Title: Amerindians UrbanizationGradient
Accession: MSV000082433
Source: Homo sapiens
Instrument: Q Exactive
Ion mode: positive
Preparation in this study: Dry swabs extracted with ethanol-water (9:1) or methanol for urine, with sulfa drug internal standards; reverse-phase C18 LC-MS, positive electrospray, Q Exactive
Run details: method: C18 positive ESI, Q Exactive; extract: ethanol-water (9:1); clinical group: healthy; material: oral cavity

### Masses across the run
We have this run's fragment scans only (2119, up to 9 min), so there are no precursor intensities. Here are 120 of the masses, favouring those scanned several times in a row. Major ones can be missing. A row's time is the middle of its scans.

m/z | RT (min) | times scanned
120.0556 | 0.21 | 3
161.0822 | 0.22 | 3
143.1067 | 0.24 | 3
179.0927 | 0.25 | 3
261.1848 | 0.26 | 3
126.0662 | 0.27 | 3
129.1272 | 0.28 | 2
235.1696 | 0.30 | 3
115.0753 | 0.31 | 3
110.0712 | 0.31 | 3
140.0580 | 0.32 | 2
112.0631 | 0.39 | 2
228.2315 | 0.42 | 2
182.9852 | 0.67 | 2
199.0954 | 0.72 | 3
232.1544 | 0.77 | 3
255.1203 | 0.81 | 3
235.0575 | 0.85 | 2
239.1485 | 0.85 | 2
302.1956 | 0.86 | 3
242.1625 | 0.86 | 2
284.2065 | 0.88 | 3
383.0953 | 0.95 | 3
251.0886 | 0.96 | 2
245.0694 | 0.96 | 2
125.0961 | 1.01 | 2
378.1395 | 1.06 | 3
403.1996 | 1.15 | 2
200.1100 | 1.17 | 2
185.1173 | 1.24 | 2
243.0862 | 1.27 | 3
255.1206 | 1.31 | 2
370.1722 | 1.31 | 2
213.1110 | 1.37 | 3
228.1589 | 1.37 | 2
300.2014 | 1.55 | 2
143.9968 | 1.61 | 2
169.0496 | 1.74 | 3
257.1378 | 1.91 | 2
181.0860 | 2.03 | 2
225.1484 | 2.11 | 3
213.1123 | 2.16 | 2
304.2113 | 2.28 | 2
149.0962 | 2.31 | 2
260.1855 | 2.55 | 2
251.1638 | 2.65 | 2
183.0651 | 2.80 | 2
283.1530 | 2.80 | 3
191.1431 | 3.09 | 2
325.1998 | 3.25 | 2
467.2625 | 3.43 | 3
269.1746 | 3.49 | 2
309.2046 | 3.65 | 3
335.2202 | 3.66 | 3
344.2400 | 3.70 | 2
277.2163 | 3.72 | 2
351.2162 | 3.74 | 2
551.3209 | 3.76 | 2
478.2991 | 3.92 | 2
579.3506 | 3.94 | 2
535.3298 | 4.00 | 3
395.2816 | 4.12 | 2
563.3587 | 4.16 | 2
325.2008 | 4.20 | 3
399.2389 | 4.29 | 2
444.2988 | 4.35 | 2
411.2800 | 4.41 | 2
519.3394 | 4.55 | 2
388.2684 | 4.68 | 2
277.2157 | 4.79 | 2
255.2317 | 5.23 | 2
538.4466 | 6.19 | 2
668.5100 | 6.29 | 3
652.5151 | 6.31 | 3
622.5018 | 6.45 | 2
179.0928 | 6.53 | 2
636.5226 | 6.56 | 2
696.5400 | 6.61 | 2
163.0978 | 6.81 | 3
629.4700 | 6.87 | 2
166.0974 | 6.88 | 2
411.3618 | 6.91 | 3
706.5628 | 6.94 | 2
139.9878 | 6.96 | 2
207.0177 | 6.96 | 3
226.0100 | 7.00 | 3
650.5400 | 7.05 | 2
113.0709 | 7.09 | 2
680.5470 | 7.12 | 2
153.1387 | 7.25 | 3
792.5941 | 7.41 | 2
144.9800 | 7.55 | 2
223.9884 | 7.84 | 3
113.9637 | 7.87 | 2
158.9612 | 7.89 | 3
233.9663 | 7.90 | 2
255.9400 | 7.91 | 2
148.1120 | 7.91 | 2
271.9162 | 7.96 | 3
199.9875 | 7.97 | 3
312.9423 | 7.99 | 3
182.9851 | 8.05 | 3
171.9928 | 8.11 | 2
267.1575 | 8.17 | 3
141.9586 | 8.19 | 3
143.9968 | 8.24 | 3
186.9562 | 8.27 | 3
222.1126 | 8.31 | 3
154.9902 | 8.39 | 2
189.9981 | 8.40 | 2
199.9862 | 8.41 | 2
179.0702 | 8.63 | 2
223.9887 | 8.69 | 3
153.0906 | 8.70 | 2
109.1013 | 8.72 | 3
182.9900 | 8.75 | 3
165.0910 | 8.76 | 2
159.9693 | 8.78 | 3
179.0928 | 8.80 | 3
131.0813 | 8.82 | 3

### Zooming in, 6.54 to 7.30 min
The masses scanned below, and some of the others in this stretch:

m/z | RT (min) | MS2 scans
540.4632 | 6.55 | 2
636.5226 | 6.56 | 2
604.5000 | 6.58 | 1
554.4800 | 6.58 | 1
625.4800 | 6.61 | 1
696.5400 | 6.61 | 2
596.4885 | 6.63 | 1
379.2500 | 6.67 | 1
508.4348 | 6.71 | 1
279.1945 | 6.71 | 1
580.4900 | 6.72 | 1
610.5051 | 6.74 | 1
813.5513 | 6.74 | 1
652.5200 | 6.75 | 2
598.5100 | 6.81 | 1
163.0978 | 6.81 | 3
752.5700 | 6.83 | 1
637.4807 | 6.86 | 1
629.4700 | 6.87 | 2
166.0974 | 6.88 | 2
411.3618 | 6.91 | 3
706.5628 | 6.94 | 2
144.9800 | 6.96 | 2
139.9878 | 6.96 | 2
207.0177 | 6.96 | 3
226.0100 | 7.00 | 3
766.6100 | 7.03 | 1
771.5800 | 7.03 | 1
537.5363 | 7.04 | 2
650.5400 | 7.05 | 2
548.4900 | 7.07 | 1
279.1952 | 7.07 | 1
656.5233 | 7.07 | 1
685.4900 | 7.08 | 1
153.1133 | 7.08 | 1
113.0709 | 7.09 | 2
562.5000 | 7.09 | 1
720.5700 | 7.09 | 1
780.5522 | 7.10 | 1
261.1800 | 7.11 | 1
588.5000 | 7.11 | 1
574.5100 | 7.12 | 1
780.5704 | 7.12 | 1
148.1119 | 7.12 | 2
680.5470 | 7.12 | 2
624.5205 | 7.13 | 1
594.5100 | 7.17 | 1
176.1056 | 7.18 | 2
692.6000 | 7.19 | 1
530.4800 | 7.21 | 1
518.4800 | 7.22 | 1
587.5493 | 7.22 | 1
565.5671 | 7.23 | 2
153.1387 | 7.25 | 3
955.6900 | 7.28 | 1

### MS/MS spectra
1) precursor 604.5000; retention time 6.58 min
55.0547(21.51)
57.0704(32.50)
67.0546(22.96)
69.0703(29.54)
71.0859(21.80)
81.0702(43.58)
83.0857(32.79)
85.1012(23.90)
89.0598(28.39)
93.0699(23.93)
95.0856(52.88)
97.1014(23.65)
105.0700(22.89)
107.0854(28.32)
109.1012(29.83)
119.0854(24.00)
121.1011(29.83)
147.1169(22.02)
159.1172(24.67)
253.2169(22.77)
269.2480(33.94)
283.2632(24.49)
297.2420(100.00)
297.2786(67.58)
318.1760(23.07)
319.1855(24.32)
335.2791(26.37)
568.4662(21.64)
By mass alone: 159.1172 C12H15+, 147.1169 C11H15+, 119.0854 C9H11+, 109.1012 C8H13+, 107.0854 C8H11+, 105.0700 C8H9+, 97.1014 C7H13+, 95.0856 C7H11+, 93.0699 C7H9+, 89.0598 C4H9O2+, 85.1012 C6H13+, 83.0857 C6H11+, 81.0702 C6H9+, 71.0859 C5H11+, 69.0703 C5H9+, 67.0546 C5H7+, 57.0704 C4H9+, 55.0547 C4H7+. Possible markers: 89.0598 (polyethylene glycol unit). No formula scored well. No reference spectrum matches.

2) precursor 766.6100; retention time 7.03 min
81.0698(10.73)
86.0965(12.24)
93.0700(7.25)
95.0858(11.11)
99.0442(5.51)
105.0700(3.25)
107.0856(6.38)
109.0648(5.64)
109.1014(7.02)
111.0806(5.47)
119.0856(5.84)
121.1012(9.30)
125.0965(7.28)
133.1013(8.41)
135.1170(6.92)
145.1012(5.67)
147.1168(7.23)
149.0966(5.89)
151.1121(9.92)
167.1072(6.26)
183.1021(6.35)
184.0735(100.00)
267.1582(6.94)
Best ion formula, uncertain: C45H85NO6P+. This ion alone may not settle the call.
Peak assignments:
- 184.0735 = C5H15NO4P+
- 183.1021 = C10H15O3+
- 167.1072 = C10H15O2+
- 151.1121 = C10H15O+
- 149.0966 = C10H13O+
- 147.1168 = C11H15+
- 145.1012 = C11H13+
- 135.1170 = C10H15+
- 119.0856 = C9H11+
- 111.0806 = C7H11O+
- 109.1014 = C8H13+
- 109.0648 = C7H9O+
- 107.0856 = C8H11+
- 99.0442 = C5H7O2+
- 95.0858 = C7H11+
- 93.0700 = C7H9+
- 86.0965 = C5H12N+
- 81.0698 = C6H9+

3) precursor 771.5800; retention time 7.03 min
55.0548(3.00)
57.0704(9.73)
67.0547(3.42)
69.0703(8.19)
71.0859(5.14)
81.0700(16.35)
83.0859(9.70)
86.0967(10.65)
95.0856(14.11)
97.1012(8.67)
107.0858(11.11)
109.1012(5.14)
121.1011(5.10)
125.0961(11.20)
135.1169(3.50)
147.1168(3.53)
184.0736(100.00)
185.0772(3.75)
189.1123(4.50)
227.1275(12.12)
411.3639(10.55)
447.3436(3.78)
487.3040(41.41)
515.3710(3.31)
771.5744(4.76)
By mass alone: 109.1012 C8H13+, 107.0858 C8H11+, 97.1012 C7H13+, 95.0856 C7H11+, 86.0967 C5H12N+, 83.0859 C6H11+, 81.0700 C6H9+, 71.0859 C5H11+, 69.0703 C5H9+, 57.0704 C4H9+. No formula scored well. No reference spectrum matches.

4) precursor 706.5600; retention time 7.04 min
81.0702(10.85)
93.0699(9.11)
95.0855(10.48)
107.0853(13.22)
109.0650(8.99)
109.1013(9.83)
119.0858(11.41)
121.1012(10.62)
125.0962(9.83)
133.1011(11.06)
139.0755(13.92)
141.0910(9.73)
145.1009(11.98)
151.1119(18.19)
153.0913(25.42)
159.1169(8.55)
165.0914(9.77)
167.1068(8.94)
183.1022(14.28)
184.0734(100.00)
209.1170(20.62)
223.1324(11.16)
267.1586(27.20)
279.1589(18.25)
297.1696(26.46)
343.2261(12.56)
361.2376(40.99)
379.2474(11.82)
By mass alone: 159.1169 C12H15+, 151.1119 C10H15O+, 145.1009 C11H13+, 141.0910 C8H13O2+, 119.0858 C9H11+, 109.1013 C8H13+, 109.0650 C7H9O+, 107.0853 C8H11+, 95.0855 C7H11+, 93.0699 C7H9+, 81.0702 C6H9+. No formula scored well. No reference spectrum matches.

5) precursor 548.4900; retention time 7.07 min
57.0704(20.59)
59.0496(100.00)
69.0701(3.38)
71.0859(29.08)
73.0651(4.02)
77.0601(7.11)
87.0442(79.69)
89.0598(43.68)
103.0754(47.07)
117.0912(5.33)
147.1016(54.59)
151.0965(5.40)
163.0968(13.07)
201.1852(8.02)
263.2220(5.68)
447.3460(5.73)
By mass alone: 147.1016 C7H15O3+, 117.0912 C6H13O2+, 103.0754 C5H11O2+, 89.0598 C4H9O2+, 87.0442 C4H7O2+, 77.0601 C3H9O2+, 71.0859 C5H11+, 59.0496 C3H7O+, 57.0704 C4H9+. Possible markers: 89.0598 (polyethylene glycol unit). Formula candidates: C31H66NO6+, score 0.20. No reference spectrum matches.

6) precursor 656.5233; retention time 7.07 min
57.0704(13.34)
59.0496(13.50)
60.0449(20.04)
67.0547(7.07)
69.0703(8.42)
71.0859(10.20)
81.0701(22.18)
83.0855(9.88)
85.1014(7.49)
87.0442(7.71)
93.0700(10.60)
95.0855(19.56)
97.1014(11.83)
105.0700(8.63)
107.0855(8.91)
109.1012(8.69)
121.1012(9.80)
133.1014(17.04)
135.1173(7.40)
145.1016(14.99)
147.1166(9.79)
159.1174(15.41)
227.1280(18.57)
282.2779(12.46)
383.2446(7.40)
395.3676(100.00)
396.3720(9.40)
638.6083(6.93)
Formula candidates: C41H70NO5+, score 0.77. If C41H70NO5+: peaks explained: 395.3676 C29H47+, 227.1280 C12H19O4+, 159.1174 C12H15+, 147.1166 C11H15+, 145.1016 C11H13+, 135.1173 C10H15+, 109.1012 C8H13+, 107.0855 C8H11+, 105.0700 C8H9+, 97.1014 C7H13+, 95.0855 C7H11+, 93.0700 C7H9+, 87.0442 C4H7O2+, 85.1014 C6H13+, 83.0855 C6H11+, 81.0701 C6H9+, 71.0859 C5H11+, 69.0703 C5H9+, 67.0547 C5H7+, 59.0496 C3H7O+, 57.0704 C4H9+. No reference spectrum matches.

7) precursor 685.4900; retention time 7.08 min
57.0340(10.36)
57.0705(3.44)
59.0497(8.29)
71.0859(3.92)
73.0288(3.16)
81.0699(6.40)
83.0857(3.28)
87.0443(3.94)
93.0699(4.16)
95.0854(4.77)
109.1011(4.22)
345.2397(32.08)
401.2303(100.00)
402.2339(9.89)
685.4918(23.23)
By mass alone: 81.0699 C6H9+, 59.0497 C3H7O+, 57.0340 C3H5O+. Formula candidates: C39H65N4O6+, score 0.09. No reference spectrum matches.

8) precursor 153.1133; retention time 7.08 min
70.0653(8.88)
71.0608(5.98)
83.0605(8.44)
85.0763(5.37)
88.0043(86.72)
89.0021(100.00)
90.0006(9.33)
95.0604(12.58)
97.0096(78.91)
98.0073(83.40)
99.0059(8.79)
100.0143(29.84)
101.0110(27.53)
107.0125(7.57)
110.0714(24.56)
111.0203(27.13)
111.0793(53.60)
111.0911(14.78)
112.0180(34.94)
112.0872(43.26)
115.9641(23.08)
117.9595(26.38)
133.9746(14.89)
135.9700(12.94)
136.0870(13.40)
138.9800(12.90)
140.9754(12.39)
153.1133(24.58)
Best ion formula, uncertain: C7H13N4+. Some main peaks are unassigned, so the spectrum may be mixed.

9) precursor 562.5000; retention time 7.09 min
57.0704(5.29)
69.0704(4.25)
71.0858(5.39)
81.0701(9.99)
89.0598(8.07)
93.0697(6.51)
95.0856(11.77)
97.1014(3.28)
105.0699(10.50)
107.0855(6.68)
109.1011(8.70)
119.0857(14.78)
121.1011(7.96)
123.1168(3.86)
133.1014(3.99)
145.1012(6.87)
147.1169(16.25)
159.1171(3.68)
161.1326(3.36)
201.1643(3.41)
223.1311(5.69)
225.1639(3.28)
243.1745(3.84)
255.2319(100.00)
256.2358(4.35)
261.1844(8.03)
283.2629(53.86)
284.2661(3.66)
By mass alone: 147.1169 C11H15+, 145.1012 C11H13+, 119.0857 C9H11+, 109.1011 C8H13+, 107.0855 C8H11+, 105.0699 C8H9+, 95.0856 C7H11+, 93.0697 C7H9+, 89.0598 C4H9O2+, 81.0701 C6H9+, 71.0858 C5H11+, 57.0704 C4H9+. No formula scored well. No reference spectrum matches.

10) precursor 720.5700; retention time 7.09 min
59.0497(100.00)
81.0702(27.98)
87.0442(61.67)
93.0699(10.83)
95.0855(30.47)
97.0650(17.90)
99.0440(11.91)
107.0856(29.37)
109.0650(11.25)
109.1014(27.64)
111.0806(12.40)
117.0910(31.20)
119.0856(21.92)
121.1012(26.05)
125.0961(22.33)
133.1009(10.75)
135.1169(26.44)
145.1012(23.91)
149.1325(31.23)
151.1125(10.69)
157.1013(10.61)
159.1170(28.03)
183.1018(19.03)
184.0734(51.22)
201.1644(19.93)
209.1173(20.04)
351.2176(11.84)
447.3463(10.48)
By mass alone: 159.1170 C12H15+, 157.1013 C12H13+, 151.1125 C10H15O+, 149.1325 C11H17+, 145.1012 C11H13+, 135.1169 C10H15+, 119.0856 C9H11+, 117.0910 C6H13O2+, 111.0806 C7H11O+, 109.1014 C8H13+, 109.0650 C7H9O+, 107.0856 C8H11+, 97.0650 C6H9O+, 95.0855 C7H11+, 93.0699 C7H9+, 87.0442 C4H7O2+, 81.0702 C6H9+, 59.0497 C3H7O+. Formula candidates: C43H79NO5P+, score 0.17. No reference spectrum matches.

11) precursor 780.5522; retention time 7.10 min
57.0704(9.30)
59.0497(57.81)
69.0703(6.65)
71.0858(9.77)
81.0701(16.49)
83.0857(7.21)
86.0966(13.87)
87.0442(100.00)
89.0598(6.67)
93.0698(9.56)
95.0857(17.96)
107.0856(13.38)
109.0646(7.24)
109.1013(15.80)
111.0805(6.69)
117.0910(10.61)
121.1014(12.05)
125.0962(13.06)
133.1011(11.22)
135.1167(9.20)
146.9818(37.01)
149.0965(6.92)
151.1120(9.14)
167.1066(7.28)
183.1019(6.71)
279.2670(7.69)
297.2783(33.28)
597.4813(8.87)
Best ion formula, uncertain: C42H80NNaO8P+.
Peak assignments:
- 297.2783 = C19H37O2+
- 279.2670 = C17H36NaO+
- 183.1019 = C10H15O3+
- 167.1066 = C10H15O2+
- 151.1120 = C10H15O+
- 149.0965 = C10H13O+
- 146.9818 = C2H5NaO4P+
- 135.1167 = C10H15+
- 117.0910 = C6H13O2+
- 111.0805 = C7H11O+
- 109.1013 = C8H13+
- 109.0646 = C7H9O+
- 107.0856 = C8H11+
- 95.0857 = C7H11+
- 93.0698 = C7H9+
- 87.0442 = C4H7O2+
- 86.0966 = C5H12N+
- 83.0857 = C6H11+
- 81.0701 = C6H9+
- 71.0858 = C5H11+
- 69.0703 = C5H9+
- 59.0497 = C3H7O+
- 57.0704 = C4H9+

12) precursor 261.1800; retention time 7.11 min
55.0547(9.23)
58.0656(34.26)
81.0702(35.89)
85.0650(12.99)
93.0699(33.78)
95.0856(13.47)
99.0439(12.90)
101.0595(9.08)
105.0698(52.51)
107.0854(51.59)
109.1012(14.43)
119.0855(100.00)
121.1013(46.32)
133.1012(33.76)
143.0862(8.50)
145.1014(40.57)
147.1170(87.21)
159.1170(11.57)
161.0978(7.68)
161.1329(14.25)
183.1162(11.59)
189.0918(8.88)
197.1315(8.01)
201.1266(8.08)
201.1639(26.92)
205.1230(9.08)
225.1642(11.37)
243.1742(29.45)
By mass alone: 109.1012 C8H13+, 95.0856 C7H11+, 85.0650 C5H9O+, 81.0702 C6H9+, 58.0656 C3H8N+, 55.0547 C4H7+. Formula candidates: C12H25N2O4+, score 0.12. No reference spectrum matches.

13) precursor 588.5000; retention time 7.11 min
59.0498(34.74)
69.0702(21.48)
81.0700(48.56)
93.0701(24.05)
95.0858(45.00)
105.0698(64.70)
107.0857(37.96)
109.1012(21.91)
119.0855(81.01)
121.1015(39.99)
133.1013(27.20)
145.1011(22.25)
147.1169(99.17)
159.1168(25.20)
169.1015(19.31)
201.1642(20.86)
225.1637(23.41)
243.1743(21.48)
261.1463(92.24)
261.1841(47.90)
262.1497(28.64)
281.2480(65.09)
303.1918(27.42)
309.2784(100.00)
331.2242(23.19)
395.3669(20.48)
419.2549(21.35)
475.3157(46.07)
By mass alone: 169.1015 C13H13+, 159.1168 C12H15+, 147.1169 C11H15+, 145.1011 C11H13+, 119.0855 C9H11+, 109.1012 C8H13+, 107.0857 C8H11+, 105.0698 C8H9+, 95.0858 C7H11+, 93.0701 C7H9+, 81.0700 C6H9+, 69.0702 C5H9+, 59.0498 C3H7O+. No formula scored well. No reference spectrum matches.

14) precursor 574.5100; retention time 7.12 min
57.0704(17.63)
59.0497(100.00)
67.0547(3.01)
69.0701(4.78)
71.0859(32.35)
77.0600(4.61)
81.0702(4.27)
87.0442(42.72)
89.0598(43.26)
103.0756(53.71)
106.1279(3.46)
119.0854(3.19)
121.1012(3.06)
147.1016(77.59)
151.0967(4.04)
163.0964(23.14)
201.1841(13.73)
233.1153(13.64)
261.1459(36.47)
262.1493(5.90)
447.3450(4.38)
By mass alone: 147.1016 C7H15O3+, 103.0756 C5H11O2+, 89.0598 C4H9O2+, 87.0442 C4H7O2+, 71.0859 C5H11+, 59.0497 C3H7O+, 57.0704 C4H9+. Possible markers: 89.0598 (polyethylene glycol unit). No formula scored well. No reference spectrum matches.

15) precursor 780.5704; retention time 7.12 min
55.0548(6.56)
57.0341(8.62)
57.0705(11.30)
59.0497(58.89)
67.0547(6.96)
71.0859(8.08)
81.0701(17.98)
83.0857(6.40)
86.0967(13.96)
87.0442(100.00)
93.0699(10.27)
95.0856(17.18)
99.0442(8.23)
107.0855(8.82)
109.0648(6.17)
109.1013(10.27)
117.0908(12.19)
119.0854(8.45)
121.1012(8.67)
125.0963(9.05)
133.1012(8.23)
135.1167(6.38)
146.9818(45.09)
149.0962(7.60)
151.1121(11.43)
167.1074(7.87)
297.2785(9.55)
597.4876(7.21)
By mass alone: 167.1074 C10H15O2+, 151.1121 C10H15O+, 149.0962 C10H13O+, 135.1167 C10H15+, 119.0854 C9H11+, 109.1013 C8H13+, 109.0648 C7H9O+, 107.0855 C8H11+, 99.0442 C5H7O2+, 95.0856 C7H11+, 93.0699 C7H9+, 87.0442 C4H7O2+, 86.0967 C5H12N+, 83.0857 C6H11+, 81.0701 C6H9+, 71.0859 C5H11+, 67.0547 C5H7+, 59.0497 C3H7O+, 57.0705 C4H9+, 57.0341 C3H5O+, 55.0548 C4H7+. No formula scored well. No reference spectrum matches.

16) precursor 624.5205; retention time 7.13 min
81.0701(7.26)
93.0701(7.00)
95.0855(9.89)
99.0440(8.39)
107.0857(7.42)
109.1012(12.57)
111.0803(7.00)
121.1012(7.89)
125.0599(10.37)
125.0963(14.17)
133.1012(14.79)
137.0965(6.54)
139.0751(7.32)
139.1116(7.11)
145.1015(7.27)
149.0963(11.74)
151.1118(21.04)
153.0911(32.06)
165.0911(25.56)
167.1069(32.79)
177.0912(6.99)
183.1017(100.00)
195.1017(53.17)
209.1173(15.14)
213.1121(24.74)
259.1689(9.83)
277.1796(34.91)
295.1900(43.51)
Best ion formula, uncertain: C37H70NO6+.
Peak assignments:
- 295.1900 = C17H27O4+
- 277.1796 = C17H25O3+
- 259.1689 = C17H23O2+
- 213.1121 = C11H17O4+
- 209.1173 = C12H17O3+
- 195.1017 = C11H15O3+
- 183.1017 = C10H15O3+
- 177.0912 = C11H13O2+
- 167.1069 = C10H15O2+
- 165.0911 = C10H13O2+
- 153.0911 = C9H13O2+
- 151.1118 = C10H15O+
- 149.0963 = C10H13O+
- 145.1015 = C11H13+
- 139.1116 = C9H15O+
- 139.0751 = C8H11O2+
- 137.0965 = C9H13O+
- 125.0599 = C7H9O2+
- 111.0803 = C7H11O+
- 109.1012 = C8H13+
- 107.0857 = C8H11+
- 99.0440 = C5H7O2+
- 95.0855 = C7H11+
- 93.0701 = C7H9+
- 81.0701 = C6H9+

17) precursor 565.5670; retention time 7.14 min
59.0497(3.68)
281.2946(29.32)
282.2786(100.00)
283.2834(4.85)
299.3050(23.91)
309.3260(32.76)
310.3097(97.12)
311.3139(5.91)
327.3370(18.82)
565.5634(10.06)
[M+H]+ of C36H72N2O2; probably N-[2-(hexadecanoylamino)ethyl]octadecanamide, CCCCCCCCCCCCCCCCCC(=O)NCCNC(=O)CCCCCCCCCCCCCCC or a near isomer.
Peak assignments:
- 565.5634 = precursor
- 327.3370 = C20H43N2O+
- 310.3097 = C20H40NO+
- 309.3260 = C20H41N2+
- 299.3050 = C18H39N2O+
- 282.2786 = C18H36NO+
- 281.2946 = C18H37N2+

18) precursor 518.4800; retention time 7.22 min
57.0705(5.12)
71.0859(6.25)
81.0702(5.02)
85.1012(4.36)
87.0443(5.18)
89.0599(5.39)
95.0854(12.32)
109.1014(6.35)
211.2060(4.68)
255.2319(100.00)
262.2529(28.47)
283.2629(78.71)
By mass alone: 109.1014 C8H13+, 95.0854 C7H11+, 89.0599 C4H9O2+, 87.0443 C4H7O2+, 81.0702 C6H9+, 71.0859 C5H11+, 57.0705 C4H9+. Formula candidates: C30H64NO5+, score 0.15. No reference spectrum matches.

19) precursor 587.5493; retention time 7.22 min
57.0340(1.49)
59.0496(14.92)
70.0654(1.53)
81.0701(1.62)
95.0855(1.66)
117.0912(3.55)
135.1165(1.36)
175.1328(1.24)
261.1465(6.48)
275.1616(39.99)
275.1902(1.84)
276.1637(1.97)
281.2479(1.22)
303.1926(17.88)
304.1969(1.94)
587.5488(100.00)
Appears at about the same time as scan 17, and together they fit one molecule, C36H72N2O2, as [M+H]+ there and [M+Na]+ here. That would make the ion C36H72N2NaO2+.

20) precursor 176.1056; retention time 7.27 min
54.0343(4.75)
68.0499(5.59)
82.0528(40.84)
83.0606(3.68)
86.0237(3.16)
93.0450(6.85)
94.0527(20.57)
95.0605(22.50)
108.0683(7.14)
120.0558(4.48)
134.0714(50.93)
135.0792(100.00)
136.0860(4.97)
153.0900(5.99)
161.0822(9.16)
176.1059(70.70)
By mass alone: 161.0822 C8H9N4+, 134.0714 C7H8N3+, 68.0499 C4H6N+. No formula scored well. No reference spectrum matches.

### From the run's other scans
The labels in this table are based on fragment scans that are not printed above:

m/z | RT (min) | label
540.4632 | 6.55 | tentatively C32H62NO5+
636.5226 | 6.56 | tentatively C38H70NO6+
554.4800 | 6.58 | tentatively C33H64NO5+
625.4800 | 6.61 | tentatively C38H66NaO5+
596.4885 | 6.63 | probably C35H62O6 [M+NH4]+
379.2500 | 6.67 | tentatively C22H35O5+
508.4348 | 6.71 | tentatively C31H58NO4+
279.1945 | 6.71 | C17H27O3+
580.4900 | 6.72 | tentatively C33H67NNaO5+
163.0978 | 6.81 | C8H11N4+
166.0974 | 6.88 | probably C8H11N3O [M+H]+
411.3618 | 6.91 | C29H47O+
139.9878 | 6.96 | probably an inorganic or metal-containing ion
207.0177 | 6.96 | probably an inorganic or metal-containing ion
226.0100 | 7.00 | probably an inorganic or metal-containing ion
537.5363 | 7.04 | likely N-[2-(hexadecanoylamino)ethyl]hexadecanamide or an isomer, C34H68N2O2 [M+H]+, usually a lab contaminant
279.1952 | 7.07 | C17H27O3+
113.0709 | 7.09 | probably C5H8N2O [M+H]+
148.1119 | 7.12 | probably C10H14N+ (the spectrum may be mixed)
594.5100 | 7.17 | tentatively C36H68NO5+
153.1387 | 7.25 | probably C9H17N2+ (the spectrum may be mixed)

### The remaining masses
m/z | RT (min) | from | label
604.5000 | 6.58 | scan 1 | unknown
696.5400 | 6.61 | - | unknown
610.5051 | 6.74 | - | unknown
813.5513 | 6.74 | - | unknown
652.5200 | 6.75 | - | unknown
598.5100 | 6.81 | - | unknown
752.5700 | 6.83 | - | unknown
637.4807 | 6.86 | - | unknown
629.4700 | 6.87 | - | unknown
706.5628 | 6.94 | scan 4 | unknown
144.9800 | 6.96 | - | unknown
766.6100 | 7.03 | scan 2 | tentatively C45H85NO6P+
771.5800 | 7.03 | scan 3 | unknown
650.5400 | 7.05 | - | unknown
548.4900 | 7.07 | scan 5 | unknown
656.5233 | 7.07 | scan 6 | unknown
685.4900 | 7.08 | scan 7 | unknown
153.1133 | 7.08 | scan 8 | tentatively C7H13N4+ (the spectrum may be mixed)
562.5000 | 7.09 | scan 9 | unknown
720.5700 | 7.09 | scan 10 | unknown
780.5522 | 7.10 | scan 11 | tentatively C42H80NNaO8P+
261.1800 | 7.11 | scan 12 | unknown
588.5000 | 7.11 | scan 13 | unknown
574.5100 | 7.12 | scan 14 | unknown
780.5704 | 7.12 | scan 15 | unknown
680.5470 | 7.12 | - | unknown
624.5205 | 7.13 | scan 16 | tentatively C37H70NO6+
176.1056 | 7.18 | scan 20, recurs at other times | unknown (perhaps background, or a peak's tail)
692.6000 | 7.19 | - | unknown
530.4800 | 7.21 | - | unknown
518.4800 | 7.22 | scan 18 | unknown
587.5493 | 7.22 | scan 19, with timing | probably [M+Na]+ of the molecule that gives 565.5671 (likely N-[2-(hexadecanoylamino)ethyl]octadecanamide or an isomer), usually a lab contaminant
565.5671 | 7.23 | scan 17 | likely N-[2-(hexadecanoylamino)ethyl]octadecanamide or an isomer, C36H72N2O2 [M+H]+, usually a lab contaminant
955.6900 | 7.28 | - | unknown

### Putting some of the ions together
- At 7.23 min, 2 masses probably come from one molecule, likely N-[2-(hexadecanoylamino)ethyl]octadecanamide or an isomer (C36H72N2O2), usually a lab contaminant: 565.5671 [M+H]+ and 587.5493 [M+Na]+.